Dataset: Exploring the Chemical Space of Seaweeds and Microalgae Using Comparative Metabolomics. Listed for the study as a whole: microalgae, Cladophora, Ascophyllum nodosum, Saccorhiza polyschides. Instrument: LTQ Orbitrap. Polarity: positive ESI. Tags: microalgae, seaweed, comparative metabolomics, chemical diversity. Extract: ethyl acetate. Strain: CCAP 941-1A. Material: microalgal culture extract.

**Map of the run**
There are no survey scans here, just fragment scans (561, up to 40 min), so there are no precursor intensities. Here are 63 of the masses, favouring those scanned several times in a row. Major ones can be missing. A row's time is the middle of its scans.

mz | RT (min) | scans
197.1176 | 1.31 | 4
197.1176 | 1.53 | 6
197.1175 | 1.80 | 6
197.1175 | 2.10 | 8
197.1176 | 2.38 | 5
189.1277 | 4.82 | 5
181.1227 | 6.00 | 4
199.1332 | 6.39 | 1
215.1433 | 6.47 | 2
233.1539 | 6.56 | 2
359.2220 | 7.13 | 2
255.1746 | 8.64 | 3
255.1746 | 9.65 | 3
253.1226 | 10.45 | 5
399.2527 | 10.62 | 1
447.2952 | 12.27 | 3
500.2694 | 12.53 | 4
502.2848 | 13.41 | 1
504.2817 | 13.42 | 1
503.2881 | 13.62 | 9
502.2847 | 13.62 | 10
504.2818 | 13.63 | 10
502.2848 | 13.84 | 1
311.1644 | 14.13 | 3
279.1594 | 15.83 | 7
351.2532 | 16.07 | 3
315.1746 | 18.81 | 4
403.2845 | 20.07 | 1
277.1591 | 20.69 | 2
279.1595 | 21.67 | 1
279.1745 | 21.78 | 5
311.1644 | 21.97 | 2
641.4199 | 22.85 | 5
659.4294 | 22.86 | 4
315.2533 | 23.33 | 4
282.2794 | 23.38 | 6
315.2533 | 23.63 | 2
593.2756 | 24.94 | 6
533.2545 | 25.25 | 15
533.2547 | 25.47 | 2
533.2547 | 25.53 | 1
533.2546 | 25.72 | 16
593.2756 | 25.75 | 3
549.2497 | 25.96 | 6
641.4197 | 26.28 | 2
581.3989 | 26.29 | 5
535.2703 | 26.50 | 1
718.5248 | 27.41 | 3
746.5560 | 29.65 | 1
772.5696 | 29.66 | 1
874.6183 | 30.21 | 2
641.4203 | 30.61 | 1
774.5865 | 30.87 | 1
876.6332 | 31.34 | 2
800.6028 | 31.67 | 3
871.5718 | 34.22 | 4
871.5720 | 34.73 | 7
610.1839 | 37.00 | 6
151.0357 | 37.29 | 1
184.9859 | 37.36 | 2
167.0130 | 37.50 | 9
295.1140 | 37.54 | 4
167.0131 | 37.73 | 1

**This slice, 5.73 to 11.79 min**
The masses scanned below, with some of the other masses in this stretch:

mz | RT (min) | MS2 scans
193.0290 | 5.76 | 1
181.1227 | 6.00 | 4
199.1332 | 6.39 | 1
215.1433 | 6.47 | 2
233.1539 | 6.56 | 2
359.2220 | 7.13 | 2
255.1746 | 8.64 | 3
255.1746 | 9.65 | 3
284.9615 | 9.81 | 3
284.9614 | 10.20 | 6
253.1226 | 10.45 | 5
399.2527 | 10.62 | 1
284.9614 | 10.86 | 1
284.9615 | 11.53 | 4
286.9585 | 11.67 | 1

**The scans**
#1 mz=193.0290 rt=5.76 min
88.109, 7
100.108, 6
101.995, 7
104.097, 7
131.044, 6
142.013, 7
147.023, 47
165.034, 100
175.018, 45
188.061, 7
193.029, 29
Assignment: Mass differences fit H2O to 175.018, CO to 165.034, CH2O2 to 147.023.

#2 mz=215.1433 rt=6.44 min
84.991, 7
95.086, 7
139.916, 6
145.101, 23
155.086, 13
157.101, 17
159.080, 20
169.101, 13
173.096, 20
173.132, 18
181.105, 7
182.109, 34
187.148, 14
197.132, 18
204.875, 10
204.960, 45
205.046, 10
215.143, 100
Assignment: The ion is C15H19O+.
Peaks: 95.086 C7H11+; 145.101 C11H13+ (loss of C4H6O); 155.086 C12H11+ (loss of C3H8O); 157.101 C12H13+ (loss of C3H6O); 159.080 C11H11O+ (loss of C4H8); 169.101 C13H13+ (loss of C2H6O); 173.096 C12H13O+ (loss of C3H6); 173.132 C13H17+ (loss of C2H2O); 182.109 C14H14+•; 187.148 C14H19+ (loss of CO); 197.132 C15H17+ (loss of H2O); 215.143 C15H19O+ (precursor)

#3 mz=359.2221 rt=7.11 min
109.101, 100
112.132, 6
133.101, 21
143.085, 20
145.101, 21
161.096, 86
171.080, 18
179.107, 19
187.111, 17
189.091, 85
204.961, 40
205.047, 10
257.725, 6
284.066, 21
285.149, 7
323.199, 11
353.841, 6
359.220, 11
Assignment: Likely formula C22H30O4 ([M+H]+, ion C22H31O4+).
Peaks: 109.101 C8H13+; 133.101 C10H13+; 143.085 C11H11+; 145.101 C11H13+; 161.096 C11H13O+; 171.080 C12H11O+; 179.107 C11H15O2+; 187.111 C13H15O+; 189.091 C12H13O2+; 285.149 C18H21O3+ (loss of C4H10O); 359.220 C22H31O4+ (precursor)

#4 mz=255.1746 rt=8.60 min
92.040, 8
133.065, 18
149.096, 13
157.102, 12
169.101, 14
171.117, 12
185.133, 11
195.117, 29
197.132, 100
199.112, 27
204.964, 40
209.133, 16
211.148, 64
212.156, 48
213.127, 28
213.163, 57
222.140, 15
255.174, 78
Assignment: The ion is C18H23O+.
Peaks: 133.065 C9H9O+; 149.096 C10H13O+; 157.102 C12H13+ (loss of C6H10O); 169.101 C13H13+ (loss of C5H10O); 171.117 C13H15+ (loss of C5H8O); 185.133 C14H17+ (loss of C4H6O); 195.117 C15H15+ (loss of C3H8O); 197.132 C15H17+ (loss of C3H6O); 199.112 C14H15O+ (loss of C4H8); 209.133 C16H17+ (loss of C2H6O); 211.148 C16H19+ (loss of C2H4O); 212.156 C16H20+•; 213.127 C15H17O+ (loss of C3H6); 213.163 C16H21+ (loss of C2H2O); 222.140 C17H18+•; 255.174 C18H23O+ (precursor)

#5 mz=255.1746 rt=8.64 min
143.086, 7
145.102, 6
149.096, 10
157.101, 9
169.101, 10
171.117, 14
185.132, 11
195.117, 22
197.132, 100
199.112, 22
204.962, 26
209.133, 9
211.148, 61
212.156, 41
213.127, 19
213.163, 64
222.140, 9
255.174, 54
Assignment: The ion is C18H23O+.
Peaks: 143.086 C11H11+; 145.102 C11H13+; 149.096 C10H13O+; 157.101 C12H13+ (loss of C6H10O); 169.101 C13H13+ (loss of C5H10O); 171.117 C13H15+ (loss of C5H8O); 185.132 C14H17+ (loss of C4H6O); 195.117 C15H15+ (loss of C3H8O); 197.132 C15H17+ (loss of C3H6O); 199.112 C14H15O+ (loss of C4H8); 209.133 C16H17+ (loss of C2H6O); 211.148 C16H19+ (loss of C2H4O); 212.156 C16H20+•; 213.127 C15H17O+ (loss of C3H6); 213.163 C16H21+ (loss of C2H2O); 255.174 C18H23O+ (precursor)

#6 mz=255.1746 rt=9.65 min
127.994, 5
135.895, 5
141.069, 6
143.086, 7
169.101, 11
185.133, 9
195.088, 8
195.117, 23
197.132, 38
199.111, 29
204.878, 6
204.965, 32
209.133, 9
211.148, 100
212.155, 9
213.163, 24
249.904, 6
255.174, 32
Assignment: The ion is C18H23O+.
Peaks: 143.086 C11H11+; 169.101 C13H13+ (loss of C5H10O); 185.133 C14H17+ (loss of C4H6O); 195.117 C15H15+ (loss of C3H8O); 197.132 C15H17+ (loss of C3H6O); 199.111 C14H15O+ (loss of C4H8); 209.133 C16H17+ (loss of C2H6O); 211.148 C16H19+ (loss of C2H4O); 213.163 C16H21+ (loss of C2H2O); 255.174 C18H23O+ (precursor)

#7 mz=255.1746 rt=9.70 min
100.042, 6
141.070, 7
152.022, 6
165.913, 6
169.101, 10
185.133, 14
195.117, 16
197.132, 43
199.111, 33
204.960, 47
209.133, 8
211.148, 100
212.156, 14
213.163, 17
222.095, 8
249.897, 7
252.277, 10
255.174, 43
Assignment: The ion is C18H23O+.
Peaks: 141.070 C11H9+; 169.101 C13H13+ (loss of C5H10O); 185.133 C14H17+ (loss of C4H6O); 195.117 C15H15+ (loss of C3H8O); 197.132 C15H17+ (loss of C3H6O); 199.111 C14H15O+ (loss of C4H8); 209.133 C16H17+ (loss of C2H6O); 211.148 C16H19+ (loss of C2H4O); 212.156 C16H20+•; 213.163 C16H21+ (loss of C2H2O); 255.174 C18H23O+ (precursor)

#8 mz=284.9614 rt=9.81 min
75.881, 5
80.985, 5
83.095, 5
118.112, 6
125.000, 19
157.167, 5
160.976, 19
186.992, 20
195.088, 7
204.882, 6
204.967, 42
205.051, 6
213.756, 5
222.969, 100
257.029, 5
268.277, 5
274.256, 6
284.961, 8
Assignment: [M+H]+ of C6H12Cl3O4P, probably Tris(2-chloroethyl) phosphate, O=P(OCCCl)(OCCCl)OCCCl. Class: Organic phosphoric acids and derivatives. This scan alone may not settle the call.
Candidates for C6H12Cl3O4P [M+H]+, with the chance of each: Tris(2-chloroethyl) phosphate, O=P(OCCCl)(OCCCl)OCCCl, p=0.89; other, p=0.11

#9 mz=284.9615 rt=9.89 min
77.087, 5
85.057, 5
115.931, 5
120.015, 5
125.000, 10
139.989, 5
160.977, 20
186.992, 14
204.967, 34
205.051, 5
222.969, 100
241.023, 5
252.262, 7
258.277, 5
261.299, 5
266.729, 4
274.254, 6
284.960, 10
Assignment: [M+H]+ of C6H12Cl3O4P, probably Tris(2-chloroethyl) phosphate, O=P(OCCCl)(OCCCl)OCCCl. This scan alone may not settle the call.
Candidates for C6H12Cl3O4P [M+H]+, with the chance of each: Tris(2-chloroethyl) phosphate, O=P(OCCCl)(OCCCl)OCCCl, p=0.89; other, p=0.11

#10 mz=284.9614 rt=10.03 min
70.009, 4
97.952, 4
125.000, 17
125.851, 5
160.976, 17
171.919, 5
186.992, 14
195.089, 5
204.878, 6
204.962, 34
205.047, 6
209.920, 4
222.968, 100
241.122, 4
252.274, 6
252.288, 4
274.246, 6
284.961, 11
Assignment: [M+H]+ of C6H12Cl3O4P, probably Tris(2-chloroethyl) phosphate, O=P(OCCCl)(OCCCl)OCCCl. This scan alone may not settle the call.
Candidates for C6H12Cl3O4P [M+H]+, with the chance of each: Tris(2-chloroethyl) phosphate, O=P(OCCCl)(OCCCl)OCCCl, p=0.89; other, p=0.11

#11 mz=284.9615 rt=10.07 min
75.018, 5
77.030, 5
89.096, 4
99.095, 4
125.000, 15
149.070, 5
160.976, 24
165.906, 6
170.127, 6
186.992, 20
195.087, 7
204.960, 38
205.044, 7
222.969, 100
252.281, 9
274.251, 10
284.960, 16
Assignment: [M+H]+ of C6H12Cl3O4P, probably Tris(2-chloroethyl) phosphate, O=P(OCCCl)(OCCCl)OCCCl. This scan alone may not settle the call.
Candidates for C6H12Cl3O4P [M+H]+, with the chance of each: Tris(2-chloroethyl) phosphate, O=P(OCCCl)(OCCCl)OCCCl, p=0.89; other, p=0.11
Peaks: 89.096 C5H13O+; 284.960 C6H13Cl3O4P+ (precursor)

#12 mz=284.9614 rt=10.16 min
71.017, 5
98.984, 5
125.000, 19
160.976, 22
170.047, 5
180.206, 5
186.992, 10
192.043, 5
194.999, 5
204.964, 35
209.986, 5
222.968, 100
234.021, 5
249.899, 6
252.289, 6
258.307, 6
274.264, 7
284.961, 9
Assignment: [M+H]+ of C6H12Cl3O4P, probably Tris(2-chloroethyl) phosphate, O=P(OCCCl)(OCCCl)OCCCl. This scan alone may not settle the call.
Candidates for C6H12Cl3O4P [M+H]+, with the chance of each: Tris(2-chloroethyl) phosphate, O=P(OCCCl)(OCCCl)OCCCl, p=0.89; other, p=0.11

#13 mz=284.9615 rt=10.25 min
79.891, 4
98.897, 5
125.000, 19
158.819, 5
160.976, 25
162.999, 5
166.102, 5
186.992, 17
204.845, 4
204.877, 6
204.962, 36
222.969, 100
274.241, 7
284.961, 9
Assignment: [M+H]+ of C6H12Cl3O4P; best candidate, uncertain: Tris(2-chloroethyl) phosphate, O=P(OCCCl)(OCCCl)OCCCl.
Candidates for C6H12Cl3O4P [M+H]+, with the chance of each: Tris(2-chloroethyl) phosphate, O=P(OCCCl)(OCCCl)OCCCl, p=0.66; other, p=0.34

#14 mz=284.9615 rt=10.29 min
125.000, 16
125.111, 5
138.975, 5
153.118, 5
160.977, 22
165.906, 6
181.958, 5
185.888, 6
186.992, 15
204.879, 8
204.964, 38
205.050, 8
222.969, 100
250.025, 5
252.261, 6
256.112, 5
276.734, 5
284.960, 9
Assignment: The ion is C6H13Cl3O4P+. This scan alone may not settle the call.

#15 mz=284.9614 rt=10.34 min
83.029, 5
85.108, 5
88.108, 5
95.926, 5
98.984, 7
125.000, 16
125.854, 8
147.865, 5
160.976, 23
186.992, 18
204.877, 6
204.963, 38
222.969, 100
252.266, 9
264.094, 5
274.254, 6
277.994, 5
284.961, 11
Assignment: [M+H]+ of C6H12Cl3O4P, probably Tris(2-chloroethyl) phosphate, O=P(OCCCl)(OCCCl)OCCCl. This scan alone may not settle the call.
Candidates for C6H12Cl3O4P [M+H]+, with the chance of each: Tris(2-chloroethyl) phosphate, O=P(OCCCl)(OCCCl)OCCCl, p=0.89; other, p=0.11

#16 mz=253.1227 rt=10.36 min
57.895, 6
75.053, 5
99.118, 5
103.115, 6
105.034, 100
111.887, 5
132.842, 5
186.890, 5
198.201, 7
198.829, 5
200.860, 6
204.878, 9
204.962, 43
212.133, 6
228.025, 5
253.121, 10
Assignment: Ion formula probably C17H17O2+. This scan alone may not settle the call.
Peaks: 105.034 C7H5O+; 253.121 C17H17O2+ (precursor)

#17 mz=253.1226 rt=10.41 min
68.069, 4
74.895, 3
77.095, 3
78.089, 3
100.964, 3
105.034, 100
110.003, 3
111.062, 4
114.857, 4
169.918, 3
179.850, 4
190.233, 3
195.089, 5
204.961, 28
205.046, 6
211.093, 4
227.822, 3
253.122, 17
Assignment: Ion formula probably C17H17O2+. This scan alone may not settle the call.
Peaks: 105.034 C7H5O+; 253.122 C17H17O2+ (precursor)

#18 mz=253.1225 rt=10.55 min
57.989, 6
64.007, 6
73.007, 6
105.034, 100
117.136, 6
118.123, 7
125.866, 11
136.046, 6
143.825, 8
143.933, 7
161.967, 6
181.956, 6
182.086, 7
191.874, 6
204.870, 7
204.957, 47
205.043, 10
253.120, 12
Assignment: Ion formula probably C17H17O2+. This scan alone may not settle the call.
Peaks: 105.034 C7H5O+; 253.120 C17H17O2+ (precursor)

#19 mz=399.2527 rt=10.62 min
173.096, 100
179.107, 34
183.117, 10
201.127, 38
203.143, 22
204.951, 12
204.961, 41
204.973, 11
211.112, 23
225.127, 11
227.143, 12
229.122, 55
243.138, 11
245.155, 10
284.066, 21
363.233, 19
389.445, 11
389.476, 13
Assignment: Ion formula probably C25H35O4+. This scan alone may not settle the call.
Peaks: 173.096 C12H13O+; 179.107 C11H15O2+; 183.117 C14H15+; 201.127 C14H17O+; 203.143 C14H19O+; 211.112 C15H15O+; 225.127 C16H17O+; 227.143 C16H19O+; 229.122 C15H17O2+; 243.138 C16H19O2+; 245.155 C16H21O2+; 363.233 C25H31O2+ (loss of 2 H2O)

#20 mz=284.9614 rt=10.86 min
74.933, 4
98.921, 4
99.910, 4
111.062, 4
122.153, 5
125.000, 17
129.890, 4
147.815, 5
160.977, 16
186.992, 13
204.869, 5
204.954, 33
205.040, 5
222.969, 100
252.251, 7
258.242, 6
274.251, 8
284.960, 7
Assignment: [M+H]+ of C6H12Cl3O4P, probably Tris(2-chloroethyl) phosphate, O=P(OCCCl)(OCCCl)OCCCl. This scan alone may not settle the call.
Candidates for C6H12Cl3O4P [M+H]+, with the chance of each: Tris(2-chloroethyl) phosphate, O=P(OCCCl)(OCCCl)OCCCl, p=0.85; other, p=0.15

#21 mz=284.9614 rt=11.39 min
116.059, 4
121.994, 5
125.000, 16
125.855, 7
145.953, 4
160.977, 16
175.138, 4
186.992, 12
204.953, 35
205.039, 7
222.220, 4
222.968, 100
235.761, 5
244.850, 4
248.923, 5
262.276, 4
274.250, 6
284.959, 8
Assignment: [M+H]+ of C6H12Cl3O4P, probably Tris(2-chloroethyl) phosphate, O=P(OCCCl)(OCCCl)OCCCl. This scan alone may not settle the call.
Candidates for C6H12Cl3O4P [M+H]+, with the chance of each: Tris(2-chloroethyl) phosphate, O=P(OCCCl)(OCCCl)OCCCl, p=0.84; other, p=0.16

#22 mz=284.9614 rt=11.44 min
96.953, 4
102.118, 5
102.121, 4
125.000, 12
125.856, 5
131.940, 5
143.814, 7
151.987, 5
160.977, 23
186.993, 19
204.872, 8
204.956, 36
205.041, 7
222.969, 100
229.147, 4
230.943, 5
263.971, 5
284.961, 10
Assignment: The ion is C6H13Cl3O4P+. This scan alone may not settle the call.

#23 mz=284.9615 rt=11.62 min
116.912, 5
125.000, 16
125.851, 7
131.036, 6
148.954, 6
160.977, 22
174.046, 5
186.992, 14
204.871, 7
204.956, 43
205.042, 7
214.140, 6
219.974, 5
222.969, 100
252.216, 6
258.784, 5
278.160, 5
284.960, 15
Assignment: [M+H]+ of C6H12Cl3O4P; best candidate, uncertain: Tris(2-chloroethyl) phosphate, O=P(OCCCl)(OCCCl)OCCCl. This scan alone may not settle the call.
Candidates for C6H12Cl3O4P [M+H]+, with the chance of each: Tris(2-chloroethyl) phosphate, O=P(OCCCl)(OCCCl)OCCCl, p=0.57; other, p=0.43

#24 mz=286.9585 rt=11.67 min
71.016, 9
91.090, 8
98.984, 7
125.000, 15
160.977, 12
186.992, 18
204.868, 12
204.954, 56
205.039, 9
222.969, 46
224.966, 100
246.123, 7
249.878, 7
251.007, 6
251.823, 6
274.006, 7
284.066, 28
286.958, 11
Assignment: Reads as inorganic or metal-containing ion.

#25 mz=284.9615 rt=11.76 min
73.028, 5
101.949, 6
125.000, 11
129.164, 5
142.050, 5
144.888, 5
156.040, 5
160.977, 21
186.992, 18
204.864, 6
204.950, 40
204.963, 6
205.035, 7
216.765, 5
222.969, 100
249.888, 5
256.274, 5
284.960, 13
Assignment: [M+H]+ of C6H12Cl3O4P; best candidate, uncertain: Tris(2-chloroethyl) phosphate, O=P(OCCCl)(OCCCl)OCCCl.
Candidates for C6H12Cl3O4P [M+H]+, with the chance of each: Tris(2-chloroethyl) phosphate, O=P(OCCCl)(OCCCl)OCCCl, p=0.61; other, p=0.39

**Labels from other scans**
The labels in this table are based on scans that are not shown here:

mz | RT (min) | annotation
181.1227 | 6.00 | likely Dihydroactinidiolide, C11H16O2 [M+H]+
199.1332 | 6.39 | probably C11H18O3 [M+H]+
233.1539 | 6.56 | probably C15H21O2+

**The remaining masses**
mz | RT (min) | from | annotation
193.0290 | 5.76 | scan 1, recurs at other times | unlabelled (perhaps background, or a peak's tail)
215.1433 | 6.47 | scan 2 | C15H19O+
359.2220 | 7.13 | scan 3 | probably C22H30O4 [M+H]+
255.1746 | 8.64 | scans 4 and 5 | C18H23O+
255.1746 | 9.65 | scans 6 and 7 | C18H23O+
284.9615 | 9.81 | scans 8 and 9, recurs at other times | likely Tris(2-chloroethyl) phosphate, C6H12Cl3O4P [M+H]+, usually a lab contaminant (perhaps background, or a peak's tail)
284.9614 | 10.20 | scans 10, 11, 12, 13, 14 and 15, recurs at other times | likely Tris(2-chloroethyl) phosphate, C6H12Cl3O4P [M+H]+, usually a lab contaminant (perhaps background, or a peak's tail)
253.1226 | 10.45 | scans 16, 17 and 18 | tentatively C17H17O2+
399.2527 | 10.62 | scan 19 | tentatively C25H35O4+
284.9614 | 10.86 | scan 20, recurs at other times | likely Tris(2-chloroethyl) phosphate, C6H12Cl3O4P [M+H]+, usually a lab contaminant (perhaps background, or a peak's tail)
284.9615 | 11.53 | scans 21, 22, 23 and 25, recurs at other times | likely Tris(2-chloroethyl) phosphate, C6H12Cl3O4P [M+H]+, usually a lab contaminant (perhaps background, or a peak's tail)
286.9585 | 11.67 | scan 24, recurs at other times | probably an inorganic or metal-containing ion (perhaps background, or a peak's tail)